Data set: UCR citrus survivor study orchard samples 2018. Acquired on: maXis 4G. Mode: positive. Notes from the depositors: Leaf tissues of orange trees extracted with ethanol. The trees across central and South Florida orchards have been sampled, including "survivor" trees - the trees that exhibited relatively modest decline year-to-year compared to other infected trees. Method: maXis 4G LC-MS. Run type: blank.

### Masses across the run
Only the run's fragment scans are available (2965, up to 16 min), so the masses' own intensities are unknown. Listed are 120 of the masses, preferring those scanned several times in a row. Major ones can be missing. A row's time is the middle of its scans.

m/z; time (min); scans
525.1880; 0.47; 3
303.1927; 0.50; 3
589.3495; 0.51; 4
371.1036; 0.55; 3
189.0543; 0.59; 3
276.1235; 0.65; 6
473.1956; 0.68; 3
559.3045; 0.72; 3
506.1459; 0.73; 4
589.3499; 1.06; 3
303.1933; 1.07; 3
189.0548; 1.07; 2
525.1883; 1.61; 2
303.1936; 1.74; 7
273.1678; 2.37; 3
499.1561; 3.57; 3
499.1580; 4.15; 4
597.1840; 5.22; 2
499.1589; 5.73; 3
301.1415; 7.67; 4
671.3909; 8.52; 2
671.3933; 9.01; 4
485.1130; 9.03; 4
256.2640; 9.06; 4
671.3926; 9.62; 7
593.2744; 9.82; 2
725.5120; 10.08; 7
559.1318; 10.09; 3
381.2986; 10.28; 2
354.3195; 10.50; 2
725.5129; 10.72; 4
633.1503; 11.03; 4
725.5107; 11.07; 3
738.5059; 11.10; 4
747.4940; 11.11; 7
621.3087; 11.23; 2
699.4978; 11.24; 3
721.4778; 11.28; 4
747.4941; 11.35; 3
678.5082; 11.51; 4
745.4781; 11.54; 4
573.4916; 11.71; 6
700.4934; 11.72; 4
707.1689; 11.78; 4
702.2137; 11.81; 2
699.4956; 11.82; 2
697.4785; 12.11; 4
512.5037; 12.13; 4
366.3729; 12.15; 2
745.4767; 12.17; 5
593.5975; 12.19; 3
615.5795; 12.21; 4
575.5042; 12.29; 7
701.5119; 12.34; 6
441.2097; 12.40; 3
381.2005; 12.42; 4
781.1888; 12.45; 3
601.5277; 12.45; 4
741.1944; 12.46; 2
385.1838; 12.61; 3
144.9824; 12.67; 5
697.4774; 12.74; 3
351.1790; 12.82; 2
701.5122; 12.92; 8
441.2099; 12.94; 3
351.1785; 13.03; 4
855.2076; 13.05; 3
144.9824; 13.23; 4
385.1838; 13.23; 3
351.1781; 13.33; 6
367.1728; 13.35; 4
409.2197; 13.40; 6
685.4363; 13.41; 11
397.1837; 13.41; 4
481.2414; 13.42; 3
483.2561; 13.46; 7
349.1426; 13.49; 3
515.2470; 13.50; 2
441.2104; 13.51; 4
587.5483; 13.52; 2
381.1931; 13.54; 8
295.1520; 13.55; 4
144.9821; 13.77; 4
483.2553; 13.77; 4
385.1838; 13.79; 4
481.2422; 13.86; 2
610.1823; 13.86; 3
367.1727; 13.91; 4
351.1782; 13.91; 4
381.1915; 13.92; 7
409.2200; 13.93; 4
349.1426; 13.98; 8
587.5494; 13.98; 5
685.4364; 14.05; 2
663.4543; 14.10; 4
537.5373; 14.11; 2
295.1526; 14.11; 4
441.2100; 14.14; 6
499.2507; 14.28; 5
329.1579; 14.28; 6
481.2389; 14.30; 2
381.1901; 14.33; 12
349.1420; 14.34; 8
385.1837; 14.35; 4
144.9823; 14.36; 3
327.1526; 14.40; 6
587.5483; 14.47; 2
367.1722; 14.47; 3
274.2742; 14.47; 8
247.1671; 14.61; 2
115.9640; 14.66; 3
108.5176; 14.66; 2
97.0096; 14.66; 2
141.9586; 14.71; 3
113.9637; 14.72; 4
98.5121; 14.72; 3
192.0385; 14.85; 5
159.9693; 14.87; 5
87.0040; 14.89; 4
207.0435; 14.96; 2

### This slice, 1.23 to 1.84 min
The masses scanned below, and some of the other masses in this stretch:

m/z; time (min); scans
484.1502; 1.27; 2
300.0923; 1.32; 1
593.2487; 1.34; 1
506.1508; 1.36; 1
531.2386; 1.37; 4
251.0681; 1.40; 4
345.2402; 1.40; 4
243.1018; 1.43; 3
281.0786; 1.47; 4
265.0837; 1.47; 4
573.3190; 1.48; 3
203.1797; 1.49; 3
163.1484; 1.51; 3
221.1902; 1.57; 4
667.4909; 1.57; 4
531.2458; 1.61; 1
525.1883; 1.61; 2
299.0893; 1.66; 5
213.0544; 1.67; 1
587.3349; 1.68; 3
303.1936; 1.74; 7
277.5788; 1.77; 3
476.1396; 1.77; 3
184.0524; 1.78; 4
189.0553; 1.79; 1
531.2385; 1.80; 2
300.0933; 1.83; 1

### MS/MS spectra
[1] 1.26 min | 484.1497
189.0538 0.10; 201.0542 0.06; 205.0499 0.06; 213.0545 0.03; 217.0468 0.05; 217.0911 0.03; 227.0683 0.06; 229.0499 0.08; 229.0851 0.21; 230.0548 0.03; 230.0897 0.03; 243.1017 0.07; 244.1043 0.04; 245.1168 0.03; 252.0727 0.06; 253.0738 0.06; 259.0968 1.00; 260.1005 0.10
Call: Ranked ion formulas (unconfirmed): C27H22N3O6+, score 0.12. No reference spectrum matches.

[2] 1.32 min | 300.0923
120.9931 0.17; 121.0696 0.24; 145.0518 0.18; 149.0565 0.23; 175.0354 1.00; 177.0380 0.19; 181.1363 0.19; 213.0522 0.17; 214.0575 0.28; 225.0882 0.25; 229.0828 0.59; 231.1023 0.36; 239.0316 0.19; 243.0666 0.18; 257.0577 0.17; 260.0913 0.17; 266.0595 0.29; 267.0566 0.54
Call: No formula scored well. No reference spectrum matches.

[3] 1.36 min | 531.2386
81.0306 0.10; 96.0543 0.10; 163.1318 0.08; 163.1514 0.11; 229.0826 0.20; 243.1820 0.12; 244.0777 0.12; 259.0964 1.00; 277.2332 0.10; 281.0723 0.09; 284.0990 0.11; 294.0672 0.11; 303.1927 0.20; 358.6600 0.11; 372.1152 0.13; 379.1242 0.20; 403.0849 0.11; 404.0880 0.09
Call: Low-mass fragments fit 163.1318 C8H19O3+. No formula scored well. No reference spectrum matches.

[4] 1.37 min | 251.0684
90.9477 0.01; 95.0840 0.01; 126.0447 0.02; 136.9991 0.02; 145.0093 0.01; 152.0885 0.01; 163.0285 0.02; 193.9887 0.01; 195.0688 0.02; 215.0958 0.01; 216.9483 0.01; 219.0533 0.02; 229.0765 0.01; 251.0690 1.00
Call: Best ion formula, uncertain: C14H12NaO3+. This scan alone may not settle the call.

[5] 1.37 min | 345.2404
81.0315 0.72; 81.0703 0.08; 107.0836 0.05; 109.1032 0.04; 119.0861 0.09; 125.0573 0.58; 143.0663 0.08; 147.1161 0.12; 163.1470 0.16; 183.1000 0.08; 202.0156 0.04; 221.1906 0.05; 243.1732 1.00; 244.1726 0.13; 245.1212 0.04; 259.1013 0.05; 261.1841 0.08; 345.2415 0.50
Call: Likely formula C20H34O3 ([M+Na]+, ion C20H34NaO3+).
Peaks: 345.2415: C20H34NaO3+ precursor | 261.1841: C17H25O2+ | 243.1732: C17H23O+ | 221.1906: C15H25O+ | 163.1470: C12H19+ | 147.1161: C11H15+ | 125.0573: C5H10NaO2+ | 119.0861: C9H11+ | 81.0703: C6H9+ | 81.0315: C3H6NaO+
Possible structures for C20H34O3 [M+Na]+ (probability): CC(C)CC(=O)OC1CC2(C)OC(C)(C)C1CC1C(C)CCC12, p=11% | CC1=CCC2(C)CCC(O)(C(C)C)C2C(OC(=O)CC(C)C)C1, p=5% | CCC(C)C(=O)OC(C)(C)C12CC3CC(C1)C(C(C)(C)O)(C3)C2, p=4% | something else, p=80%

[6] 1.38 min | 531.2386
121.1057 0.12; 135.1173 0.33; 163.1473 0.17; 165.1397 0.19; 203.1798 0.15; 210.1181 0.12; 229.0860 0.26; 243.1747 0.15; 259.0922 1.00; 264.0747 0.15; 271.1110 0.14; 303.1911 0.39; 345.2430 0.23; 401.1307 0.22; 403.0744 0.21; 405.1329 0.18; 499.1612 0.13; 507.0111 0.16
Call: Low-mass fragments fit 163.1473 C12H19+, 135.1173 C10H15+. No formula scored well. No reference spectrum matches.

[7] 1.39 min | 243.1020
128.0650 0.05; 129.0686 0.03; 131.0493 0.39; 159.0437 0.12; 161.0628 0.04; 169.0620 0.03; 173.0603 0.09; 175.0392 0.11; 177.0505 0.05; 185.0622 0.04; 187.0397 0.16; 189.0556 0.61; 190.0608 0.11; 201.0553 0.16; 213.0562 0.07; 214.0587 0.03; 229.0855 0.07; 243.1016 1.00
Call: The ion is C15H15O3+. Likely class: Coumarins and derivatives. This scan alone may not settle the call.
Peaks: 243.1016: C15H15O3+ precursor | 229.0855: C14H13O3+ loss of CH2 | 201.0553: C12H9O3+ loss of C3H6 | 187.0397: C11H7O3+ loss of C4H8 | 175.0392: C10H7O3+ loss of C5H8 | 173.0603: C11H9O2+ loss of C4H6O | 159.0437: C10H7O2+ loss of C5H8O | 131.0493: C9H7O+
Possible structures (probability): Meranzin, COc1ccc2ccc(=O)oc2c1CC(O)C(C)(C)O as [M+H-2H2O]+, p=12% | Micromarin F, COc1ccc2ccc(=O)oc2c1CC=C(C)CO as [M+H-H2O]+, p=9% | Auraptenol, C=C(C)C(O)Cc1c(OC)ccc2ccc(=O)oc12 as [M+H-H2O]+, p=5% | something else, p=74%

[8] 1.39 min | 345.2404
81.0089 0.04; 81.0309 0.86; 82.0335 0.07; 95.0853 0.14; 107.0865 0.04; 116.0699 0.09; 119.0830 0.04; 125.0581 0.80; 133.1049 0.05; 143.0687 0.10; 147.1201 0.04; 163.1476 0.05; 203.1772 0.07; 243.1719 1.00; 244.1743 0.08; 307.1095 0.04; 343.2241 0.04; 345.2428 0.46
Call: Low-mass fragments fit 116.0699 C5H10NO2+, 95.0853 C7H11+. No formula scored well. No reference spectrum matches.

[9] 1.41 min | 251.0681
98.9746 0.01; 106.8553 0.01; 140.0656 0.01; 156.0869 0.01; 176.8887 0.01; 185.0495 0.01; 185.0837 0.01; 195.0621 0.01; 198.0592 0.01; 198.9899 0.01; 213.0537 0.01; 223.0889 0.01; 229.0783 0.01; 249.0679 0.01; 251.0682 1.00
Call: Best ion formula, uncertain: C14H12NaO3+. This scan alone may not settle the call.

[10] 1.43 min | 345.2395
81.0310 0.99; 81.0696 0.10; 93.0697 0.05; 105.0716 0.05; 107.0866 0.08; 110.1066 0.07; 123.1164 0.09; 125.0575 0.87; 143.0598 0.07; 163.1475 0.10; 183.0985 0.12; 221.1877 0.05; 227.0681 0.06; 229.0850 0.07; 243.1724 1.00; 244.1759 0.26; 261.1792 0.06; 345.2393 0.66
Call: Likely formula C20H34O3 ([M+Na]+, ion C20H34NaO3+).
Peaks: 345.2393: C20H34NaO3+ precursor | 243.1724: C15H24NaO+ | 221.1877: C13H26NaO+ | 183.0985: C8H16NaO3+ | 163.1475: C12H19+ | 125.0575: C5H10NaO2+ | 123.1164: C9H15+ | 93.0697: C7H9+ | 81.0696: C6H9+ | 81.0310: C3H6NaO+
Possible structures for C20H34O3 [M+Na]+ (probability): CC(C)CC(=O)OC1CC2(C)OC(C)(C)C1CC1C(C)CCC12, p=11% | CC1=CCC2(C)CCC(O)(C(C)C)C2C(OC(=O)CC(C)C)C1, p=5% | CCC(C)C(=O)OC(C)(C)C12CC3CC(C1)C(C(C)(C)O)(C3)C2, p=4% | something else, p=80%

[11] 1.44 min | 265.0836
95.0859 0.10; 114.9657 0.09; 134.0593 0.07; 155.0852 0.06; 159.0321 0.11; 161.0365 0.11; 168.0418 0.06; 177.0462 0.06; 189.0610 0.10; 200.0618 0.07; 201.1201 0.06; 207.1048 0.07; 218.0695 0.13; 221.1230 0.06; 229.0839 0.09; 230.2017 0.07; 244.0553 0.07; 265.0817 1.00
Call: Best ion formula, uncertain: C15H14NaO3+.

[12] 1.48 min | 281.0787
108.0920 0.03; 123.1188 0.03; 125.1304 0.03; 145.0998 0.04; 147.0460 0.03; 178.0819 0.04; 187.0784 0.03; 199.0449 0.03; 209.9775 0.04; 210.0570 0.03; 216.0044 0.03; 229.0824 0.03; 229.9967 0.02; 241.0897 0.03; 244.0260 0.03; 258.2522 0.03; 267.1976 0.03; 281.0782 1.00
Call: Best ion formula, uncertain: C15H14NaO4+. This scan alone may not settle the call.

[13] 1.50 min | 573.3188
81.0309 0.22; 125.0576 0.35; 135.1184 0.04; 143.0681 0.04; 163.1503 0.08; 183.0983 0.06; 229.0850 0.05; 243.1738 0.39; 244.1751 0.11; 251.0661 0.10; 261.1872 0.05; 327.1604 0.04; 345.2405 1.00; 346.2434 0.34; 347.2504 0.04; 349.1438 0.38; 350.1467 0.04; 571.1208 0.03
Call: Best ion formula, uncertain: C34H46NaO6+.
Peaks: 349.1438: C22H21O4+ | 243.1738: C17H23O+ | 229.0850: C14H13O3+ | 183.0983: C8H16NaO3+ | 125.0576: C5H10NaO2+ | 81.0309: C3H6NaO+

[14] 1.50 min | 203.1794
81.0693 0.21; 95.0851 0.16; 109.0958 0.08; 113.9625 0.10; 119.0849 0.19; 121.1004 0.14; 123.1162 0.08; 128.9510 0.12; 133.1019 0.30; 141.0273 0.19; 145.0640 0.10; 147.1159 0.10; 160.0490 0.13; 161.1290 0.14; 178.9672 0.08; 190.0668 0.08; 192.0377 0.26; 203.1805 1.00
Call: The ion is C15H23+.

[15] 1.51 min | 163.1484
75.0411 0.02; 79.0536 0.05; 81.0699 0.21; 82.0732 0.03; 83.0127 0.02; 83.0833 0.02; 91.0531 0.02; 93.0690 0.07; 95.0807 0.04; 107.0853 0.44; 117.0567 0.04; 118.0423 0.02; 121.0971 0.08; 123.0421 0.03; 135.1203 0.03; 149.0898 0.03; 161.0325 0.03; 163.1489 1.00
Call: The ion is C12H19+. This scan alone may not settle the call.
Peaks: 163.1489: C12H19+ precursor | 107.0853: C8H11+ loss of C4H8 | 93.0690: C7H9+ loss of C5H10 | 81.0699: C6H9+ loss of C6H10 | 79.0536: C6H7+ loss of C6H12

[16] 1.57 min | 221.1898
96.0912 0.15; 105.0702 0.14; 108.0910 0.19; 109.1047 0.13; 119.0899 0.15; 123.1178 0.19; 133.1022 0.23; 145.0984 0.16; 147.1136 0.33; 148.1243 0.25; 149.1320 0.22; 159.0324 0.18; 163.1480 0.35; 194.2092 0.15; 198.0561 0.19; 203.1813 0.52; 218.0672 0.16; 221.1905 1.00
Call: The ion is C15H25O+.

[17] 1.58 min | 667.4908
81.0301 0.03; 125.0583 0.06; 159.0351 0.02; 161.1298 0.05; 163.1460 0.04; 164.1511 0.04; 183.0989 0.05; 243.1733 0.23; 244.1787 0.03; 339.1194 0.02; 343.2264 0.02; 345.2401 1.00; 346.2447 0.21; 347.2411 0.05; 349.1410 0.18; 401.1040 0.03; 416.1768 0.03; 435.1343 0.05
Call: Best ion formula, uncertain: C40H68NaO6+.
Peaks: 347.2411: C18H35O6+ | 345.2401: C20H34NaO3+ | 243.1733: C17H23O+ | 183.0989: C8H16NaO3+

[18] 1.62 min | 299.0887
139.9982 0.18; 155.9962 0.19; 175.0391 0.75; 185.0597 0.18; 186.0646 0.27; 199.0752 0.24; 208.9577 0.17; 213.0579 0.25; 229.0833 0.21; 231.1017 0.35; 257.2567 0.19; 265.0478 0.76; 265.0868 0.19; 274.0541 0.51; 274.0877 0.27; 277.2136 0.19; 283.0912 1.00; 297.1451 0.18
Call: Best ion formula, uncertain: C15H16NaO5+. This scan alone may not settle the call. Some main peaks are unassigned, so the spectrum may be mixed.

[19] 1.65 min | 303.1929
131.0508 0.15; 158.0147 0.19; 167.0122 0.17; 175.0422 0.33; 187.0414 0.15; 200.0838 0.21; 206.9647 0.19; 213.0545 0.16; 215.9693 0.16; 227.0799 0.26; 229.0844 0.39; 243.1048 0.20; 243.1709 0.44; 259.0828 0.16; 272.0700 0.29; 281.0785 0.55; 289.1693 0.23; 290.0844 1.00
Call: Mass differences fit C2H4O2 to 243.1709. No formula scored well. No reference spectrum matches.

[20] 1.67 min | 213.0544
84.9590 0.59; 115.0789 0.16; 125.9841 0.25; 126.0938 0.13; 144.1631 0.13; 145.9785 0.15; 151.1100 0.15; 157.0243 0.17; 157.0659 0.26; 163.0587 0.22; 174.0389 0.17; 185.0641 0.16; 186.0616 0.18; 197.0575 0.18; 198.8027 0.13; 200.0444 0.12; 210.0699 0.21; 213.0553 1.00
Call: Best ion formula, uncertain: C13H9O3+. May be an in-source fragment. Some main peaks are unassigned, so the spectrum may be mixed.

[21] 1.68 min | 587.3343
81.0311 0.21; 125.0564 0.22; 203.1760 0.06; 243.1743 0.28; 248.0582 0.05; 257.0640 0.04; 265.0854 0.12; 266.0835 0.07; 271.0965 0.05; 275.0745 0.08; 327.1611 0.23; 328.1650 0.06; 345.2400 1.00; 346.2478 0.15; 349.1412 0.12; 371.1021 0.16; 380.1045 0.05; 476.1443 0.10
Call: Likely formula C35H48O6 ([M+Na]+, ion C35H48NaO6+).
Peaks: 345.2400: C20H34NaO3+ | 271.0965: C16H15O4+ | 265.0854: C17H13O3+ | 243.1743: C17H23O+ | 125.0564: C5H10NaO2+ | 81.0311: C3H6NaO+

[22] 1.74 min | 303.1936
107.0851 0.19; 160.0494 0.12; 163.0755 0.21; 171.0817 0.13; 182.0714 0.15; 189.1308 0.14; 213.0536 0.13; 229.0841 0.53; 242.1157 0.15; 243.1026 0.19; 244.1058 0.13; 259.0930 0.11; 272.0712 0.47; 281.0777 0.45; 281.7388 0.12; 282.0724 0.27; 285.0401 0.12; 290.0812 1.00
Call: Low-mass fragments fit 107.0851 C8H11+. No formula scored well. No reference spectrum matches.

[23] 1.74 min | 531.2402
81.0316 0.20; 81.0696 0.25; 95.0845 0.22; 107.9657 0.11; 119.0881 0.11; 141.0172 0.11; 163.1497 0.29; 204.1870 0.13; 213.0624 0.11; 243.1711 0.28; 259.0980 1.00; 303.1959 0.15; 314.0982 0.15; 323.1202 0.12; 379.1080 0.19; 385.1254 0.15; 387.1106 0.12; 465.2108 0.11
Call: Low-mass fragments fit 81.0696 C6H9+. No formula scored well. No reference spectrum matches.

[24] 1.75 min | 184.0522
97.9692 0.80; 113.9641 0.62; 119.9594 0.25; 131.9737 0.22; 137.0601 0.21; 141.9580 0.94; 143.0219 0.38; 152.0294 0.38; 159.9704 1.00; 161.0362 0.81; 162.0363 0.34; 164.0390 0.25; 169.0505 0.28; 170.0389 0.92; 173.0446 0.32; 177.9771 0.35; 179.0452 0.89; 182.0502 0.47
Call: No formula scored well. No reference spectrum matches.

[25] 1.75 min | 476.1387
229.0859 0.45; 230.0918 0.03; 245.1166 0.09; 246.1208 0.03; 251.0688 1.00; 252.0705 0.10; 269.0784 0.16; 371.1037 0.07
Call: No formula scored well. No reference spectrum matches.

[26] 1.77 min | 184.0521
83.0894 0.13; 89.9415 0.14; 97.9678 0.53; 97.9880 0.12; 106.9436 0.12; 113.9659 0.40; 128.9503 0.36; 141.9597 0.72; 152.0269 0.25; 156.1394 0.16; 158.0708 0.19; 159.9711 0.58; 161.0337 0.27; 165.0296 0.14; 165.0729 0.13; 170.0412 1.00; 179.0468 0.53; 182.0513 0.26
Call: No formula scored well. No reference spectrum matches.

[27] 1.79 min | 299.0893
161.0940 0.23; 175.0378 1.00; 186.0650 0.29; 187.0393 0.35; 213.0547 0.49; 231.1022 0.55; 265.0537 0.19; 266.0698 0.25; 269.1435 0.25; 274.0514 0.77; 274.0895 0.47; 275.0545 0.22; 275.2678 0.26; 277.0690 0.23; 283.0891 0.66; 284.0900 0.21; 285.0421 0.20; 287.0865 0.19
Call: Best ion formula, uncertain: C15H16NaO5+. Some main peaks are unassigned, so the spectrum may be mixed.

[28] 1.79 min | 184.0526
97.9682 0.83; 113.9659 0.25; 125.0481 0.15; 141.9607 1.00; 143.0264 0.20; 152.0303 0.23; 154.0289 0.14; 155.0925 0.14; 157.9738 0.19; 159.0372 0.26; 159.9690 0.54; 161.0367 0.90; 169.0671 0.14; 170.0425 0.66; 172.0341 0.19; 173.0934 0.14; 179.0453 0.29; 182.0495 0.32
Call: No formula scored well. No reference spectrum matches.

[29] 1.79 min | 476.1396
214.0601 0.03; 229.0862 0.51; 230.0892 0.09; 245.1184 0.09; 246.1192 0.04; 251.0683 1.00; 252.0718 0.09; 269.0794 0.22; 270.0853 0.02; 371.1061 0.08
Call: No formula scored well. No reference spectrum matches.

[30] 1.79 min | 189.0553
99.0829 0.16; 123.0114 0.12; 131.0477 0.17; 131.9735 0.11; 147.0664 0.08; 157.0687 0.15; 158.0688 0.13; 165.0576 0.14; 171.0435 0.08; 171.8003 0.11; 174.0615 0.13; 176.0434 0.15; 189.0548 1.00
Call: The ion is C11H9O3+. May be an in-source fragment.

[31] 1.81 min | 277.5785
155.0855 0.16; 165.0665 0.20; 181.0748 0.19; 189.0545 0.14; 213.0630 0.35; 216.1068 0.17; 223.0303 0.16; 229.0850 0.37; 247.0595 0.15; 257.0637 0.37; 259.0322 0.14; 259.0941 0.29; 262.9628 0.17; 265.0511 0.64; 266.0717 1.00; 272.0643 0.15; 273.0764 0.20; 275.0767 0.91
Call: No formula scored well. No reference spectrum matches.

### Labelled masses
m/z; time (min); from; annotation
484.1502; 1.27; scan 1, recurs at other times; not assigned (perhaps background, or a peak's tail)
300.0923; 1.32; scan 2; not assigned
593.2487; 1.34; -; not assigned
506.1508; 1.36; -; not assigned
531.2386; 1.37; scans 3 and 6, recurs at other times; not assigned (perhaps background, or a peak's tail)
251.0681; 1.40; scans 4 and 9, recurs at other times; tentatively C14H12NaO3+ (perhaps background, or a peak's tail)
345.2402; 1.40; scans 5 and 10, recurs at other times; probably C20H34O3 [M+Na]+ (perhaps background, or a peak's tail)
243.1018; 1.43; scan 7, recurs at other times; probably C15H15O3+ (perhaps background, or a peak's tail)
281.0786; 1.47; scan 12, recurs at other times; tentatively C15H14NaO4+ (perhaps background, or a peak's tail)
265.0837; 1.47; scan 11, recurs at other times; tentatively C15H14NaO3+ (perhaps background, or a peak's tail)
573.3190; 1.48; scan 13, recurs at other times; tentatively C34H46NaO6+ (perhaps background, or a peak's tail)
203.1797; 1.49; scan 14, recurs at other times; probably C15H23+ (perhaps background, or a peak's tail)
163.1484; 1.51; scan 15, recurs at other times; probably C12H19+ (perhaps background, or a peak's tail)
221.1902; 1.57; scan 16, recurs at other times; probably C15H25O+ (perhaps background, or a peak's tail)
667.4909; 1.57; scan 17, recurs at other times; tentatively C40H68NaO6+ (perhaps background, or a peak's tail)
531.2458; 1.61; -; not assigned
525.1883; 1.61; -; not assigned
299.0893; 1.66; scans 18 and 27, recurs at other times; tentatively C15H16NaO5+ (the spectrum may be mixed) (perhaps background, or a peak's tail)
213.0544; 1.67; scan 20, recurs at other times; tentatively C13H9O3+ (the spectrum may be mixed) (perhaps background, or a peak's tail)
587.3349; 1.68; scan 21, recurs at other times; probably C35H48O6 [M+Na]+ (perhaps background, or a peak's tail)
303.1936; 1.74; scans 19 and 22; not assigned
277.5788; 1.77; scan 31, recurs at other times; not assigned (perhaps background, or a peak's tail)
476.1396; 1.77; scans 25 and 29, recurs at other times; not assigned (perhaps background, or a peak's tail)
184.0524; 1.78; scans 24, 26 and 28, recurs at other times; not assigned (perhaps background, or a peak's tail)
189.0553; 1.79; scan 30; probably C11H9O3+
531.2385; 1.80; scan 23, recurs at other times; not assigned (perhaps background, or a peak's tail)
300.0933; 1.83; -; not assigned